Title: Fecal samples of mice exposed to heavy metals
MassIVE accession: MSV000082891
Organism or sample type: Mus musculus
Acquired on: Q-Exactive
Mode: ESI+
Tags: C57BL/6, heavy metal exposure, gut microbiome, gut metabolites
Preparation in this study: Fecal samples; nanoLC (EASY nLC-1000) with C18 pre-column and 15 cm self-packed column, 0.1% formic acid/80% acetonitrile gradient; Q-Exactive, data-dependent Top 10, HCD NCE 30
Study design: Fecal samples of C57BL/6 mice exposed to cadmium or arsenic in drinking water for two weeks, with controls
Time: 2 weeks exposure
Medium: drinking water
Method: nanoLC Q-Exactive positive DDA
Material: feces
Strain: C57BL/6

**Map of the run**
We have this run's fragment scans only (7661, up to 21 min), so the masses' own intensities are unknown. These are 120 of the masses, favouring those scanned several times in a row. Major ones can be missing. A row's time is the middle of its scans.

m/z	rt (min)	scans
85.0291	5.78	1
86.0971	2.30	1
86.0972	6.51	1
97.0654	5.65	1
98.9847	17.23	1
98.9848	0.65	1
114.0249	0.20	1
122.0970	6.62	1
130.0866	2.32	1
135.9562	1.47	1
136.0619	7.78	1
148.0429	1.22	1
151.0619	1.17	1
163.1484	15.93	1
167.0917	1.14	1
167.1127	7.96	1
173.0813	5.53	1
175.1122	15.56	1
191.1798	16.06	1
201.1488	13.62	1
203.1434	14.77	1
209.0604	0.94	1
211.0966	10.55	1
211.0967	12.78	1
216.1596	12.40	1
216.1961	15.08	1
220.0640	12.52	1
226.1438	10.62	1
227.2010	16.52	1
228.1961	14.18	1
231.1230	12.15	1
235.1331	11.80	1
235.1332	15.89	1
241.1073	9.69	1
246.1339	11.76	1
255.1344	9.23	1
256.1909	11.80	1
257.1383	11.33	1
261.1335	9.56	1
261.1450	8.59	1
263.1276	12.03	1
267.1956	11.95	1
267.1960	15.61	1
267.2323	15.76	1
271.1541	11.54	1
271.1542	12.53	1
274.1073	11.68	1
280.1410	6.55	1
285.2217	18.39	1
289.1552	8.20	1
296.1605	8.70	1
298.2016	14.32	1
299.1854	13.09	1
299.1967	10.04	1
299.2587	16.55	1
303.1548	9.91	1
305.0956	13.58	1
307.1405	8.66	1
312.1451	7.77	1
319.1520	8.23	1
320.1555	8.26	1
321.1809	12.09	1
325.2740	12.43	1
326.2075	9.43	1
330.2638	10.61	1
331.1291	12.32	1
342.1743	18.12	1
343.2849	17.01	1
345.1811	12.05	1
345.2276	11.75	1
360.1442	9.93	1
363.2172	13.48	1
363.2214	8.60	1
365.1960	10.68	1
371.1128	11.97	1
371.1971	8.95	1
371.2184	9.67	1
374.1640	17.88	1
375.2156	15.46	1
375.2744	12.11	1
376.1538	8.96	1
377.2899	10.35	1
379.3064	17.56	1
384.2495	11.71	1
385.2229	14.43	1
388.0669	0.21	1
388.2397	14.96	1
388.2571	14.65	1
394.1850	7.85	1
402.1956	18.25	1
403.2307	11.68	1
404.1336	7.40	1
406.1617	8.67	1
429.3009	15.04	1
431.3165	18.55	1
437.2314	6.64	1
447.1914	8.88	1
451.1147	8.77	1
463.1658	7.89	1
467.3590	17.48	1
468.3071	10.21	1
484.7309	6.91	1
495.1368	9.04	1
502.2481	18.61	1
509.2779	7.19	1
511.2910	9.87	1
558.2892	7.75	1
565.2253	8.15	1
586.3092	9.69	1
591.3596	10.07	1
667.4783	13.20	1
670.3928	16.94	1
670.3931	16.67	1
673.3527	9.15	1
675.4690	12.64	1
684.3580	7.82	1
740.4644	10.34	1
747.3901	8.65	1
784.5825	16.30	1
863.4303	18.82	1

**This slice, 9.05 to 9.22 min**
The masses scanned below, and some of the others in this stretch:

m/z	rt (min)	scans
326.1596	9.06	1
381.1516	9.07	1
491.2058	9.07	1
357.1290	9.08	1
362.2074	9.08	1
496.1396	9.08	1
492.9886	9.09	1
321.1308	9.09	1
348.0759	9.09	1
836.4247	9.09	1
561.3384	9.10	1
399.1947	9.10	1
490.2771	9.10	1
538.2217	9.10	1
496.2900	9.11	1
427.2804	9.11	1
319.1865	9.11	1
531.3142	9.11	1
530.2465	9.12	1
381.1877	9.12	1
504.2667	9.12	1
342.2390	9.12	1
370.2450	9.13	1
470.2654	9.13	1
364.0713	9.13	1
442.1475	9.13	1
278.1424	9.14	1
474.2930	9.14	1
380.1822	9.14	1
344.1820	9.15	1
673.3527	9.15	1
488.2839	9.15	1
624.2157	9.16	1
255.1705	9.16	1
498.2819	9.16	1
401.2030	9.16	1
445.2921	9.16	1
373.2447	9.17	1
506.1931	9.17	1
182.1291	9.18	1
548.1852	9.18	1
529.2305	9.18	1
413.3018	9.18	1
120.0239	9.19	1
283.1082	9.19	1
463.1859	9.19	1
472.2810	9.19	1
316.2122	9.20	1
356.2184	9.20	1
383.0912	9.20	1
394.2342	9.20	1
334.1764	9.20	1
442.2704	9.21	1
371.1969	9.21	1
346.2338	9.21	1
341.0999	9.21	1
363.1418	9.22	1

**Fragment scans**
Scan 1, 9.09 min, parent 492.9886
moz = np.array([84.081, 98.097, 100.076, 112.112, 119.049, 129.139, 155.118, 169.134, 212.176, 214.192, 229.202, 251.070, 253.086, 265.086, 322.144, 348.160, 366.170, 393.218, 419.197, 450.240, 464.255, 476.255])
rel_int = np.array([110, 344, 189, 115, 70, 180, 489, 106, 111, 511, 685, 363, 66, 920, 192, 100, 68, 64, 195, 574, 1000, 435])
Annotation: By mass alone: 129.139 C7H17N2+, 112.112 C7H14N+, 100.076 C5H10NO+, 98.097 C6H12N+, 84.081 C5H10N+.

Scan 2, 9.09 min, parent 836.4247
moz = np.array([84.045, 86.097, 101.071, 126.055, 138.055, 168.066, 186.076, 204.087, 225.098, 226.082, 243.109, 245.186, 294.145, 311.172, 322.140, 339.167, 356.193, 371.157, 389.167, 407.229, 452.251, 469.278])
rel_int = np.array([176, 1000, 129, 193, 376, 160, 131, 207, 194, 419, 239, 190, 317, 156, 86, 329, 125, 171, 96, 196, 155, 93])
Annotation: By mass alone: 101.071 C4H9N2O+, 86.097 C5H12N+, 84.045 C4H6NO+.

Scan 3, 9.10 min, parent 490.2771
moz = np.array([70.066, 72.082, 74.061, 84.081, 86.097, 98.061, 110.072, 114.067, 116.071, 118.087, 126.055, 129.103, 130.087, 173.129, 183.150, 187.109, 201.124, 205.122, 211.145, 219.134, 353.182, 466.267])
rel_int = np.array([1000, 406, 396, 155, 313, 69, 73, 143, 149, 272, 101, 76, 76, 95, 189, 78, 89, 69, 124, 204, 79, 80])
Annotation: Tentative formulas, best first: C22H40N3O9+ 0.14. By mass alone: 118.087 C5H12NO2+, 116.071 C5H10NO2+, 114.067 C4H8N3O+, 110.072 C5H8N3+, 98.061 C5H8NO+, 86.097 C5H12N+, 84.081 C5H10N+, 74.061 C3H8NO+, 72.082 C4H10N+, 70.066 C4H8N+.

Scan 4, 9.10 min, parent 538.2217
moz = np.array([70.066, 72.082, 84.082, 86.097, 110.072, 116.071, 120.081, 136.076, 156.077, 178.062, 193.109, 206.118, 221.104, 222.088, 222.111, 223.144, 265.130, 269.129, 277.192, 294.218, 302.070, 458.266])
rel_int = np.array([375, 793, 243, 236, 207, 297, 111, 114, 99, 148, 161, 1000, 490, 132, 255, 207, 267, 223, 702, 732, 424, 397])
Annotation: Precursor loses SO3 to 458.266. By mass alone: 156.077 C6H10N3O2+, 120.081 C8H10N+, 116.071 C5H10NO2+, 110.072 C5H8N3+, 86.097 C5H12N+, 84.082 C5H10N+, 72.082 C4H10N+, 70.066 C4H8N+.

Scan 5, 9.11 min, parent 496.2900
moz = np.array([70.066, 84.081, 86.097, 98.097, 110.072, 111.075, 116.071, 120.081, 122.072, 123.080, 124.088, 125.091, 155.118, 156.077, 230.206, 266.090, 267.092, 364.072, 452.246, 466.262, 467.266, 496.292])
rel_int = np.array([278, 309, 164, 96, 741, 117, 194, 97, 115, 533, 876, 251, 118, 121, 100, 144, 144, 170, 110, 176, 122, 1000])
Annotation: By mass alone: 156.077 C6H10N3O2+, 122.072 C6H8N3+, 120.081 C8H10N+, 116.071 C5H10NO2+, 110.072 C5H8N3+, 98.097 C6H12N+, 86.097 C5H12N+, 84.081 C5H10N+, 70.066 C4H8N+.

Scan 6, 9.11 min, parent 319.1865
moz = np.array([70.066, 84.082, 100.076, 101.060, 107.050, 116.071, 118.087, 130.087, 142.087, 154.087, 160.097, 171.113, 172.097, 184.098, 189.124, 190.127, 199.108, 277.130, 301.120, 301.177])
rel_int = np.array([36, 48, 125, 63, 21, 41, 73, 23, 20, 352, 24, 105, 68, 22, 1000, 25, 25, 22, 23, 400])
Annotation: C14H27N2O6+; most likely C14H26N2O6 as [M+H]+. No structure assigned. Confidence 0.98.
Assigned peaks: 84.082: C5H10N+ | 100.076: C5H10NO+ | 101.060: C5H9O2+ | 116.071: C5H10NO2+ | 118.087: C5H12NO2+ | 154.087: C8H12NO2+ | 171.113: C8H15N2O2+ | 172.097: C8H14NO3+ | 189.124: C8H17N2O3+ | 301.177: C14H25N2O5+ loss of H2O
Structure candidates for C14H26N2O6 [M+H]+, most likely first: CC(C)(CO)C(O)C(=O)NCCC(=O)NCCCCC(=O)O (in silico) 11% | none of these 89%

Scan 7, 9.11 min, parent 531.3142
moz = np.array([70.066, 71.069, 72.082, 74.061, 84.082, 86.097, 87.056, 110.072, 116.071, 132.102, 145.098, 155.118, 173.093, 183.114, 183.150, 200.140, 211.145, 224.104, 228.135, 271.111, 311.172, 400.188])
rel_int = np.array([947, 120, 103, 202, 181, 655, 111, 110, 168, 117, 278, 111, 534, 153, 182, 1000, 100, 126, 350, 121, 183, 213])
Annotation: Tentative composition C23H43N6O8+. Another ion of the same compound would help confirm this. Confidence 0.70.
Assigned peaks: 70.066: C4H8N+ | 72.082: C4H10N+ | 74.061: C3H8NO+ | 84.082: C5H10N+ | 86.097: C5H12N+ | 87.056: C3H7N2O+ | 110.072: C5H8N3+ | 116.071: C5H10NO2+ | 132.102: C6H14NO2+ | 145.098: C6H13N2O2+ | 155.118: C8H15N2O+ | 173.093: C7H13N2O3+ | 183.114: C9H15N2O2+ | 183.150: C10H19N2O+ | 200.140: C9H18N3O2+ | 211.145: C11H19N2O2+ | 224.104: C10H14N3O3+ | 228.135: C10H18N3O3+ | 271.111: C18H13N3+• | 400.188: C18H28N2O8+•

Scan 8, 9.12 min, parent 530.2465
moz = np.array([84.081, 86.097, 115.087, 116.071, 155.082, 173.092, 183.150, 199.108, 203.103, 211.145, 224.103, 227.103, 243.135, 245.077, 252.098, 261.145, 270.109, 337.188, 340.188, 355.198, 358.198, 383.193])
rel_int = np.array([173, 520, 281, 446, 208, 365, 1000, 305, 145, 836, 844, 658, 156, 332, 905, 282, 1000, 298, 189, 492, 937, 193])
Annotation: C22H36N5O10+; most likely C22H35N5O10 as [M+H]+. No structure assigned. Confidence 0.99. Likely class: Polypeptides.
Assigned peaks: 84.081: C5H10N+ | 86.097: C5H12N+ | 115.087: C5H11N2O+ | 116.071: C5H10NO2+ | 155.082: C7H11N2O2+ | 173.092: C7H13N2O3+ | 183.150: C10H19N2O+ | 199.108: C9H15N2O3+ | 203.103: C8H15N2O4+ | 211.145: C11H19N2O2+ | 224.103: C10H14N3O3+ | 227.103: C10H15N2O4+ | 243.135: C11H19N2O4+ | 245.077: C9H13N2O6+ | 252.098: C11H14N3O4+ | 261.145: C11H21N2O5+ | 270.109: C11H16N3O5+ | 340.188: C16H26N3O5+ | 358.198: C16H28N3O6+

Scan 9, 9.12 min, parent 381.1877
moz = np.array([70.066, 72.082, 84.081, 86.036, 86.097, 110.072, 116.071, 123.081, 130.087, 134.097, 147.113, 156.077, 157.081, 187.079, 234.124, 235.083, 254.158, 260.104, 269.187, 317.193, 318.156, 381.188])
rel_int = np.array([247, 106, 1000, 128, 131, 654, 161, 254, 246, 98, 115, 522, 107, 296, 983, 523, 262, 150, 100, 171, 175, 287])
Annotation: Tentative formulas, best first: C16H25N6O5+ 0.18. By mass alone: 156.077 C6H10N3O2+, 147.113 C6H15N2O2+, 134.097 C9H12N+, 116.071 C5H10NO2+, 110.072 C5H8N3+, 86.097 C5H12N+, 84.081 C5H10N+, 72.082 C4H10N+, 70.066 C4H8N+.

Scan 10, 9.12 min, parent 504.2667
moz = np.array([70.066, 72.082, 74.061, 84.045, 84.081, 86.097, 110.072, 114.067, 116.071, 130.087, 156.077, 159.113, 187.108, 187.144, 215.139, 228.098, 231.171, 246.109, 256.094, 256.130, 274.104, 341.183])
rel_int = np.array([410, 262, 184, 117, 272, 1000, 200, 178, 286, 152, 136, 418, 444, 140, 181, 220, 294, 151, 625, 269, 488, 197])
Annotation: C21H38N5O9+; most likely C21H37N5O9 as [M+H]+. No structure assigned. Confidence 0.97. Likely class: Polypeptides.
Assigned peaks: 70.066: C4H8N+ | 72.082: C4H10N+ | 74.061: C3H8NO+ | 84.045: C4H6NO+ | 84.081: C5H10N+ | 86.097: C5H12N+ | 110.072: C5H8N3+ | 114.067: C4H8N3O+ | 116.071: C5H10NO2+ | 130.087: C6H12NO2+ | 156.077: C6H10N3O2+ | 159.113: C7H15N2O2+ | 187.108: C8H15N2O3+ | 187.144: C9H19N2O2+ | 215.139: C10H19N2O3+ | 228.098: C9H14N3O4+ | 231.171: C11H23N2O3+ | 246.109: C9H16N3O5+ | 256.094: C10H14N3O5+ | 256.130: C11H18N3O4+ | 274.104: C10H16N3O6+

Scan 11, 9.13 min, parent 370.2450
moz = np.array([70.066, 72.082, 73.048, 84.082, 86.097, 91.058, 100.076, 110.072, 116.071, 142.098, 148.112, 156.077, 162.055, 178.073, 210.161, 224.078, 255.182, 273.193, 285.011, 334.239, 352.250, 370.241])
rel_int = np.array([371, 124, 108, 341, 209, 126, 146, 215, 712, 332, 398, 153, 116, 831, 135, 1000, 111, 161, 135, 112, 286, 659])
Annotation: By mass alone: 156.077 C6H10N3O2+, 148.112 C10H14N+, 142.098 C6H12N3O+, 116.071 C5H10NO2+, 110.072 C5H8N3+, 100.076 C5H10NO+, 86.097 C5H12N+, 84.082 C5H10N+, 72.082 C4H10N+, 70.066 C4H8N+.

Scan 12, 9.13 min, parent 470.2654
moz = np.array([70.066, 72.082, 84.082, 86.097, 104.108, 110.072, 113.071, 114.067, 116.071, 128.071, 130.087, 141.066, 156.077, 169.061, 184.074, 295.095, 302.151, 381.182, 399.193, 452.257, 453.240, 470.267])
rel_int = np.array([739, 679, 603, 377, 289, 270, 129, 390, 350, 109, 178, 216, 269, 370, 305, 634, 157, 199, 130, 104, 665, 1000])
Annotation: The ion is best explained as C26H36N3O5+.
Assigned peaks: 70.066: C4H8N+ | 72.082: C4H10N+ | 84.082: C5H10N+ | 86.097: C5H12N+ | 104.108: C5H14NO+ | 110.072: C5H8N3+ | 113.071: C5H9N2O+ | 114.067: C4H8N3O+ | 116.071: C5H10NO2+ | 128.071: C6H10NO2+ | 130.087: C6H12NO2+ | 141.066: C6H9N2O2+ | 156.077: C6H10N3O2+ | 169.061: C7H9N2O3+ | 302.151: C16H20N3O3+ | 381.182: C22H25N2O4+ loss of C4H11NO | 399.193: C22H27N2O5+ loss of C4H9N | 452.257: C26H34N3O4+ loss of H2O | 453.240: C26H33N2O5+ loss of NH3 | 470.267: C26H36N3O5+ (precursor)

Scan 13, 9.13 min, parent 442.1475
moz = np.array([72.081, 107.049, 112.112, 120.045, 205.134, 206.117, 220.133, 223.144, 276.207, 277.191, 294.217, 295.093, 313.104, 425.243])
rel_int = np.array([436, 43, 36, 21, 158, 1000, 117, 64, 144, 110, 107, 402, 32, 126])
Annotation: [M+H]+ of C19H19N7O6; a weak lead is folic acid, Nc1nc(=O)c2nc(CNc3ccc(C(=O)NC(CCC(=O)O)C(=O)O)cc3)cnc2[nH]1 or something close to it. Confidence 0.69.
Assigned peaks: 72.081: C4H10N+ | 107.049: C7H7O+ | 206.117: C10H14N4O+• | 220.133: C11H16N4O+• | 295.093: C13H15N2O6+
Structure candidates for C19H19N7O6 [M+H]+, most likely first: folic acid, Nc1nc(=O)c2nc(CNc3ccc(C(=O)NC(CCC(=O)O)C(=O)O)cc3)cnc2[nH]1 26% | Nc1nc2ncc(CNc3ccc(C(=O)C(CC(N)C(=O)O)C(=O)O)cc3)nc2c(=O)[nH]1 5% | none of these 69%

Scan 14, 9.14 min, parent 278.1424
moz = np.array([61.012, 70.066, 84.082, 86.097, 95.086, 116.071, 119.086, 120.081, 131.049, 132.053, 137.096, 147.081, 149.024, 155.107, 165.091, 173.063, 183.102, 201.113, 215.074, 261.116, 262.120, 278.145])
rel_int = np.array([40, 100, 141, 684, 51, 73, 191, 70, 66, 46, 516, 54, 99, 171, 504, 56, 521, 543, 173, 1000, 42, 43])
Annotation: Tentative composition C12H24NO4S+. Confidence 0.78.
Assigned peaks: 95.086: C7H11+ | 119.086: C9H11+ | 131.049: C9H7O+ | 137.096: C9H13O+ | 147.081: C10H11O+ | 155.107: C9H15O2+ | 165.091: C10H13O2+ | 173.063: C8H13O2S+ | 183.102: C10H15O3+ | 201.113: C10H17O4+ loss of C2H7NS | 215.074: C10H15O3S+ | 261.116: C12H21O4S+ loss of NH3 | 278.145: C12H24NO4S+ (precursor)

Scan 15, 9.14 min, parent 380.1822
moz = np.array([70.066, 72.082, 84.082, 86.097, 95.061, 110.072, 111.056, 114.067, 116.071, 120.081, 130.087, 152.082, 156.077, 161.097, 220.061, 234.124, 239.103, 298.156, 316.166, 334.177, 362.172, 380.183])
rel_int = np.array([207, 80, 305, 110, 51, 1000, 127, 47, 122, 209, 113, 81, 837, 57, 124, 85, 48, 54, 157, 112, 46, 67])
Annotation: C18H26N3O6+; most likely C18H25N3O6 as [M+H]+. No structure assigned. Confidence 0.93. Likely class: Carboxylic acids and derivatives.
Assigned peaks: 70.066: C4H8N+ | 72.082: C4H10N+ | 84.082: C5H10N+ | 86.097: C5H12N+ | 95.061: C5H7N2+ | 110.072: C5H8N3+ | 111.056: C5H7N2O+ | 114.067: C4H8N3O+ | 116.071: C5H10NO2+ | 120.081: C8H10N+ | 130.087: C6H12NO2+ | 152.082: C7H10N3O+ | 156.077: C6H10N3O2+ | 161.097: C11H13O+ | 220.061: C11H10NO4+ | 234.124: C12H16N3O2+ | 239.103: C11H15N2O4+ | 298.156: C17H20N3O2+ | 316.166: C17H22N3O3+ loss of CH2O2 + H2O | 334.177: C17H24N3O4+ loss of CH2O2 | 362.172: C18H24N3O5+ loss of H2O | 380.183: C18H26N3O6+ (precursor)

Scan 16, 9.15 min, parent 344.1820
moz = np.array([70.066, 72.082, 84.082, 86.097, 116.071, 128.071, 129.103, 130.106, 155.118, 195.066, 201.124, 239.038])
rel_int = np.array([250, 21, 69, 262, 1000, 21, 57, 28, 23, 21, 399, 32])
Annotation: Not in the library, but it fragments like Valylproline (CC(C)C(N)C(=O)N1CCCC1C(=O)O) offset by +129.0426 = +C5H7NO3. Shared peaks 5, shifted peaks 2. Likely C15H25N3O6, observed as [M+H]+. Treat the relationship as a lead only.
Assigned peaks: 70.066: C4H8N+ | 72.082: C4H10N+ | 84.082: C5H10N+ | 86.097: C5H12N+ | 116.071: C5H10NO2+ | 129.103: C6H13N2O+ | 201.124: C9H17N2O3+

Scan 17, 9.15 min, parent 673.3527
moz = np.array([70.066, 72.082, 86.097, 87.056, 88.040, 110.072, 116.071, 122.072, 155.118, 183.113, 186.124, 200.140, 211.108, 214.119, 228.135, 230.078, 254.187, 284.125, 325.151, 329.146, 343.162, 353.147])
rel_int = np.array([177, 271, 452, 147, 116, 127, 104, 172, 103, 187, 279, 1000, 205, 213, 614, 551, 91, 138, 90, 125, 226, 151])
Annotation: Tentative composition C28H49N8O11+. Another ion of the same compound would help confirm this. Confidence 0.59.
Assigned peaks: 70.066: C4H8N+ | 72.082: C4H10N+ | 86.097: C5H12N+ | 87.056: C3H7N2O+ | 88.040: C3H6NO2+ | 110.072: C5H8N3+ | 116.071: C5H10NO2+ | 122.072: C6H8N3+ | 155.118: C8H15N2O+ | 183.113: C9H15N2O2+ | 186.124: C8H16N3O2+ | 200.140: C9H18N3O2+ | 211.108: C10H15N2O3+ | 214.119: C9H16N3O3+ | 228.135: C10H18N3O3+ | 230.078: C8H12N3O5+ | 254.187: C13H24N3O2+ | 284.125: C12H18N3O5+

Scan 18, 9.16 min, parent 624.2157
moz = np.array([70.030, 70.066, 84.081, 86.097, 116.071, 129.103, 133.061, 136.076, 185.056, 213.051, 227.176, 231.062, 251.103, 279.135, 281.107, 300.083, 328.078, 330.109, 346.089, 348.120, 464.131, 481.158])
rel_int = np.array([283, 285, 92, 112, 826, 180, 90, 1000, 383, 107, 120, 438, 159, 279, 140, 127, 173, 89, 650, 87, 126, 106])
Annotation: C26H34N5O13+; most likely C26H33N5O13 as [M+H]+. No structure assigned. Confidence 0.96.
Assigned peaks: 70.030: C3H4NO+ | 70.066: C4H8N+ | 84.081: C5H10N+ | 86.097: C5H12N+ | 116.071: C5H10NO2+ | 129.103: C6H13N2O+ | 133.061: C4H9N2O3+ | 136.076: C8H10NO+ | 185.056: C7H9N2O4+ | 213.051: C8H9N2O5+ | 227.176: C12H23N2O2+ | 231.062: C8H11N2O6+ | 251.103: C12H15N2O4+ | 279.135: C14H19N2O4+ | 281.107: C20H13N2+ | 330.109: C16H16N3O5+ | 346.089: C12H16N3O9+ | 348.120: C16H18N3O6+ | 464.131: C20H22N3O10+ | 481.158: C20H25N4O10+

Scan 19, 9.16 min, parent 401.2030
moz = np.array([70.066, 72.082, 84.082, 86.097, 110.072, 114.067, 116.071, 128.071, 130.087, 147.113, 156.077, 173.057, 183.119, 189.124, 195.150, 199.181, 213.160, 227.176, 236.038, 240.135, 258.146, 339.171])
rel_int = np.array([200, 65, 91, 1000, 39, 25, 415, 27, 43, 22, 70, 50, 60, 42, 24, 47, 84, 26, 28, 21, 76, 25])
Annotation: C17H29N4O7+; most likely C17H28N4O7 as [M+H]+. No structure assigned. Confidence 0.95.
Assigned peaks: 70.066: C4H8N+ | 72.082: C4H10N+ | 84.082: C5H10N+ | 86.097: C5H12N+ | 116.071: C5H10NO2+ | 130.087: C6H12NO2+ | 156.077: C6H10N3O2+ | 173.057: C6H9N2O4+ | 189.124: C8H17N2O3+ | 199.181: C11H23N2O+ | 213.160: C11H21N2O2+ | 258.146: C11H20N3O4+

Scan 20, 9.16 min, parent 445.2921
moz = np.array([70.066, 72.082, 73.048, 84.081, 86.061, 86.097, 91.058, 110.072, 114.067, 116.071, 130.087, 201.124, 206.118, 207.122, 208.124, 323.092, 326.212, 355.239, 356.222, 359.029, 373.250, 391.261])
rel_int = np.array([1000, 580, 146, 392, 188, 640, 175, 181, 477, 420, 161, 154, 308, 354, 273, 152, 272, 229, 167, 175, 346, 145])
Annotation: Precursor loses 3 H2O to 391.261. By mass alone: 116.071 C5H10NO2+, 114.067 C4H8N3O+, 110.072 C5H8N3+, 86.097 C5H12N+, 86.061 C4H8NO+, 84.081 C5H10N+, 72.082 C4H10N+, 70.066 C4H8N+.

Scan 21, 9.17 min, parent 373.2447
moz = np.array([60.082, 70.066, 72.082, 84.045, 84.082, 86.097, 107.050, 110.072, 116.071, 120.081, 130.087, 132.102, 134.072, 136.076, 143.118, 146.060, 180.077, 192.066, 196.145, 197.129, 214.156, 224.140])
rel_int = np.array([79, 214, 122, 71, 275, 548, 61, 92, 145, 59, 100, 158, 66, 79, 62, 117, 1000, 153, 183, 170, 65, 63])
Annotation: C17H33N4O5+; most likely C17H32N4O5 as [M+H]+. No structure assigned. Confidence 0.86.
Assigned peaks: 60.082: C3H10N+ | 70.066: C4H8N+ | 72.082: C4H10N+ | 84.045: C4H6NO+ | 84.082: C5H10N+ | 86.097: C5H12N+ | 107.050: C7H7O+ | 110.072: C5H8N3+ | 116.071: C5H10NO2+ | 120.081: C8H10N+ | 130.087: C6H12NO2+ | 132.102: C6H14NO2+ | 134.072: C7H8N3+ | 136.076: C8H10NO+ | 143.118: C7H15N2O+ | 146.060: C9H8NO+ | 180.077: C8H10N3O2+ | 192.066: C10H10NO3+ | 196.145: C10H18N3O+ | 197.129: C10H17N2O2+ | 214.156: C10H20N3O2+ | 224.140: C11H18N3O2+

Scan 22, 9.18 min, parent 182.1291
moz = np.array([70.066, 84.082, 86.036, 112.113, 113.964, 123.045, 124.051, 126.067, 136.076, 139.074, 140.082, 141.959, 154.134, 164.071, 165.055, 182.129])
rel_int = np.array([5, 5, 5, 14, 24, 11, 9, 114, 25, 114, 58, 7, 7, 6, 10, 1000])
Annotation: The ion is C9H16N3O+. May be an in-source fragment. Confidence 0.96.
Assigned peaks: 70.066: C4H8N+ | 84.082: C5H10N+ loss of C4H6N2O | 112.113: C7H14N+ loss of C2H2N2O | 124.051: C5H6N3O+ loss of C4H10 | 126.067: C5H8N3O+ loss of C4H8 | 136.076: C8H10NO+ loss of CH6N2 | 139.074: C6H9N3O+• | 140.082: C6H10N3O+ loss of C3H6 | 154.134: C8H16N3+ loss of CO | 182.129: C9H16N3O+ (precursor)

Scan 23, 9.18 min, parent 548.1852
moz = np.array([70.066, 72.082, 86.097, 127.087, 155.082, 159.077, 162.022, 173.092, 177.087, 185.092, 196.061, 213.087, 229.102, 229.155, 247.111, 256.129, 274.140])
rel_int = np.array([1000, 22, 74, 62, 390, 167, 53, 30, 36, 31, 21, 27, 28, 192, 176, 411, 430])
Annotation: By mass alone: 159.077 C6H11N2O3+, 86.097 C5H12N+, 70.066 C4H8N+.

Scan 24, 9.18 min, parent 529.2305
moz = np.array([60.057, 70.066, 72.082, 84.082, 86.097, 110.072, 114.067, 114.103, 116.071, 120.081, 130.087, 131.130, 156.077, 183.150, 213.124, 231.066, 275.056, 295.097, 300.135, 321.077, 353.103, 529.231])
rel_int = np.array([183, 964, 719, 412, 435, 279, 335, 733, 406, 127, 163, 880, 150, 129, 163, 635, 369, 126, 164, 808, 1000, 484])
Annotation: Tentative composition C26H33N4O8+. Confidence 0.54.
Assigned peaks: 70.066: C4H8N+ | 72.082: C4H10N+ | 84.082: C5H10N+ | 86.097: C5H12N+ | 110.072: C5H8N3+ | 114.067: C4H8N3O+ | 114.103: C5H12N3+ | 116.071: C5H10NO2+ | 120.081: C8H10N+ | 130.087: C6H12NO2+ | 131.130: C5H15N4+ | 156.077: C6H10N3O2+ | 183.150: C10H19N2O+ | 213.124: C10H17N2O3+ | 231.066: C13H11O4+ | 275.056: C14H11O6+ | 295.097: C18H15O4+ | 300.135: C16H18N3O3+ | 321.077: C19H13O5+ | 353.103: C20H17O6+ | 529.231: C26H33N4O8+ (precursor)

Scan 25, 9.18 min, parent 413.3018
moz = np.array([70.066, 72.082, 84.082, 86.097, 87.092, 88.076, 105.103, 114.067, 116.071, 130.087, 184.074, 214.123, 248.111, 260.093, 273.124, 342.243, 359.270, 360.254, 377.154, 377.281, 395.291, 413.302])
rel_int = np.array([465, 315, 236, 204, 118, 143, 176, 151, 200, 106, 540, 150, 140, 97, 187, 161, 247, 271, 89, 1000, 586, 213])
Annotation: Precursor loses H2O to 395.291, 2 H2O to 377.281, 3 H2O to 359.270. By mass alone: 116.071 C5H10NO2+, 114.067 C4H8N3O+, 105.103 C4H13N2O+, 88.076 C4H10NO+, 87.092 C4H11N2+, 86.097 C5H12N+, 84.082 C5H10N+, 72.082 C4H10N+, 70.066 C4H8N+.

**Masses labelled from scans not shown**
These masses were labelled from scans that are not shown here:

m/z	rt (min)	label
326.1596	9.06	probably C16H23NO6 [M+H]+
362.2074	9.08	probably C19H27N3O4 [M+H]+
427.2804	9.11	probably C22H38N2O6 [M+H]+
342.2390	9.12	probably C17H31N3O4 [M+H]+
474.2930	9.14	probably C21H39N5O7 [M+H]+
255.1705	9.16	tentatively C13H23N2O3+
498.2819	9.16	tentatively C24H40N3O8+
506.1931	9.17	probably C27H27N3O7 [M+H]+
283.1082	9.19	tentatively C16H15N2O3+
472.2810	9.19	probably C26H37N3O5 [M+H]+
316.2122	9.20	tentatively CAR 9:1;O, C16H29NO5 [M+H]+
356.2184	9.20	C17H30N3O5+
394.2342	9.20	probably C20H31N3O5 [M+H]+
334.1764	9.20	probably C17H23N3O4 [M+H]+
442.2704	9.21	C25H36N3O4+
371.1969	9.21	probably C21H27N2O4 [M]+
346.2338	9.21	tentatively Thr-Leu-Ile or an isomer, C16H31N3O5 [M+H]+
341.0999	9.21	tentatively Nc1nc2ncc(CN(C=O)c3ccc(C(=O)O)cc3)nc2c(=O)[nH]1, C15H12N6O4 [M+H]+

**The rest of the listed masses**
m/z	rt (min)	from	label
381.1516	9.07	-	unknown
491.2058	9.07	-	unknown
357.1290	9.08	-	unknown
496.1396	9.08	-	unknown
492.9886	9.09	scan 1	unknown
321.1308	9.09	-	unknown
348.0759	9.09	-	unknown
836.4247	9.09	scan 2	unknown
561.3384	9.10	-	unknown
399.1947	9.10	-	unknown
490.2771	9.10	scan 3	unknown
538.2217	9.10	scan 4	unknown
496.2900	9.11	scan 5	unknown
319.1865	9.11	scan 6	probably C14H26N2O6 [M+H]+
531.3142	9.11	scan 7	tentatively C23H43N6O8+
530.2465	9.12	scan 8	probably C22H35N5O10 [M+H]+
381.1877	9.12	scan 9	unknown
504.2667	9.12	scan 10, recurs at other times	probably C21H37N5O9 [M+H]+ (perhaps background, or a peak's tail)
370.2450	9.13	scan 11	unknown
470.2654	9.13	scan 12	C26H36N3O5+
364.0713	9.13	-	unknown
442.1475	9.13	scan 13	tentatively folic acid or an isomer, C19H19N7O6 [M+H]+
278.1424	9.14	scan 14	tentatively C12H24NO4S+
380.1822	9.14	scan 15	probably C18H25N3O6 [M+H]+
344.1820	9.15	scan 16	probably C15H25N3O6 [M+H]+
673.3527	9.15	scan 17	tentatively C28H49N8O11+
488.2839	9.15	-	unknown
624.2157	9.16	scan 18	probably C26H33N5O13 [M+H]+
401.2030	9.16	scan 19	probably C17H28N4O7 [M+H]+
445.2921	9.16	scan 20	unknown
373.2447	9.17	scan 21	probably C17H32N4O5 [M+H]+
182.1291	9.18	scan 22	C9H16N3O+
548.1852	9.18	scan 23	unknown
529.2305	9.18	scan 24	tentatively C26H33N4O8+
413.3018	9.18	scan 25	unknown
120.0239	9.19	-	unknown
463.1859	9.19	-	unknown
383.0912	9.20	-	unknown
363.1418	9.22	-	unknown